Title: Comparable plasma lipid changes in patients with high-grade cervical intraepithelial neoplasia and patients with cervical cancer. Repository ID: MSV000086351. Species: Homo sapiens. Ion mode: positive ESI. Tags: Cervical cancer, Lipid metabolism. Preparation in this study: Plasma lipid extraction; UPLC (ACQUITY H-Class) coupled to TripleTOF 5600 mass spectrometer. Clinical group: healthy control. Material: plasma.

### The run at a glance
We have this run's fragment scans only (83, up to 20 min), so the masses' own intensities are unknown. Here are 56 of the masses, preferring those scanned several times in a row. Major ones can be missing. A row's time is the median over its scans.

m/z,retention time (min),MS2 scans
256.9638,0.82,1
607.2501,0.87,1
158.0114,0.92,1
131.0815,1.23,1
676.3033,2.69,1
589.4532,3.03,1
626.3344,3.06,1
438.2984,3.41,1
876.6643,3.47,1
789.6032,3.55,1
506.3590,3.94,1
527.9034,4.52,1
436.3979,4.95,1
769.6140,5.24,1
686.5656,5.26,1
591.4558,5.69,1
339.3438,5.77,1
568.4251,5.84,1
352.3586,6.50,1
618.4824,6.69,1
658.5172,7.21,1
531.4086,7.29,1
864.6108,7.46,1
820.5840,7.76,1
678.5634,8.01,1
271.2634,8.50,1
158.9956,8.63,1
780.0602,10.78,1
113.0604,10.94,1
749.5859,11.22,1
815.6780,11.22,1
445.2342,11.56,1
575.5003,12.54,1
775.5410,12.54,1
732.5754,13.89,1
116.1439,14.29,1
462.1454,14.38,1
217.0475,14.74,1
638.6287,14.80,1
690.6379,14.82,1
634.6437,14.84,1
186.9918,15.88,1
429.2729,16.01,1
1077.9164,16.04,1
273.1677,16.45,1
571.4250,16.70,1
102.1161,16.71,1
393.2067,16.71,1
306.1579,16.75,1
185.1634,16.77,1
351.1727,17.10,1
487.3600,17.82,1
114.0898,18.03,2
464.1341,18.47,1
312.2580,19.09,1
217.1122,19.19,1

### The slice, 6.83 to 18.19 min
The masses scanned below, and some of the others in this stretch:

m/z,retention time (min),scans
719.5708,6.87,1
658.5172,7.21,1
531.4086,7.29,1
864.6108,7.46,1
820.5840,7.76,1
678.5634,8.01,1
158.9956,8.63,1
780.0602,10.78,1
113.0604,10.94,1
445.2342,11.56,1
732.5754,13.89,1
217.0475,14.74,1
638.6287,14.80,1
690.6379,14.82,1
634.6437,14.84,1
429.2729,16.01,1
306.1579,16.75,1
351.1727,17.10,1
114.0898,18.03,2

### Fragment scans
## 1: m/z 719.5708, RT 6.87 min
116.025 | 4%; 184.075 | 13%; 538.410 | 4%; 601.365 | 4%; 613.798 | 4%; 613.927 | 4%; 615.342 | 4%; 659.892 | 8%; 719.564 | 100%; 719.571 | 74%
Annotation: A weak lead: SM 34:1;O3, C39H79N2O7P, [M+H]+.

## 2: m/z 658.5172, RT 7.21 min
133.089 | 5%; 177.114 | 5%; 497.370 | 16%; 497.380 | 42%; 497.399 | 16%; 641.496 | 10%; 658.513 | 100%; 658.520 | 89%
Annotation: Tentative composition C37H73NO6P+. This ion alone may not settle the call.

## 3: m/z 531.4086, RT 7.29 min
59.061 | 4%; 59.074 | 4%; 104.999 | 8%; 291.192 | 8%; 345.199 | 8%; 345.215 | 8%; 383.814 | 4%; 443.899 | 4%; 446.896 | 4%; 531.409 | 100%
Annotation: Tentative composition C30H59O5S+. This scan alone may not settle the call.

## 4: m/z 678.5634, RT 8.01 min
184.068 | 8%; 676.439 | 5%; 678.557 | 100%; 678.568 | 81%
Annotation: Tentative composition C37H78N2O6P+. The selected precursor is its M+1 isotope peak.

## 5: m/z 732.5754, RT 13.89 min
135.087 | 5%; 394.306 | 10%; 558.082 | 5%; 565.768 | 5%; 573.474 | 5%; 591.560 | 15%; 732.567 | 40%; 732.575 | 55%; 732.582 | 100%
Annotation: Tentative composition C42H79NNaO7+. This ion alone may not settle the call.
Peaks:
- m/z 573.474 C33H65O7+ (C9H14NNa lost)
- m/z 732.567 C42H79NNaO7+ precursor
- m/z 732.575 C42H79NNaO7+ precursor
- m/z 732.582 C42H79NNaO7+ precursor

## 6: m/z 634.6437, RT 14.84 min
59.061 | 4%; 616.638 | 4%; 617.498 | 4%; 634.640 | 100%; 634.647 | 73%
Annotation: Tentative composition C42H82NO2+. The selected precursor is its M+2 isotope peak.

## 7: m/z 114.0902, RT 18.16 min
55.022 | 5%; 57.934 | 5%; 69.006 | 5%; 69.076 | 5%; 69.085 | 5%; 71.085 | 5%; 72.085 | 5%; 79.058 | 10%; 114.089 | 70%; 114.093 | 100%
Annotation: Tentative composition C6H12NO+. This scan alone may not settle the call.

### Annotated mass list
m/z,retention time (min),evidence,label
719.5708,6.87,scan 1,"tentatively SM 34:1;O3, C39H79N2O7P [M+H]+"
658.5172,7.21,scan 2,tentatively C37H73NO6P+
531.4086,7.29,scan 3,tentatively C30H59O5S+
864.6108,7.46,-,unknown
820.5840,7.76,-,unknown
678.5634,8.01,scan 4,perhaps an isotope peak of C37H78N2O6P+
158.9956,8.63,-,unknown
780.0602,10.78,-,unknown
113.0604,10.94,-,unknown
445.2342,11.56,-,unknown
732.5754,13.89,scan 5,tentatively C42H79NNaO7+
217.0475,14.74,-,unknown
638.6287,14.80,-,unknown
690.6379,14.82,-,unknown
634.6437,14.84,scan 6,perhaps an isotope peak of C42H82NO2+
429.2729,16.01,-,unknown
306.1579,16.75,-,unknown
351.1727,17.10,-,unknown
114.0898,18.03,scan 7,tentatively C6H12NO+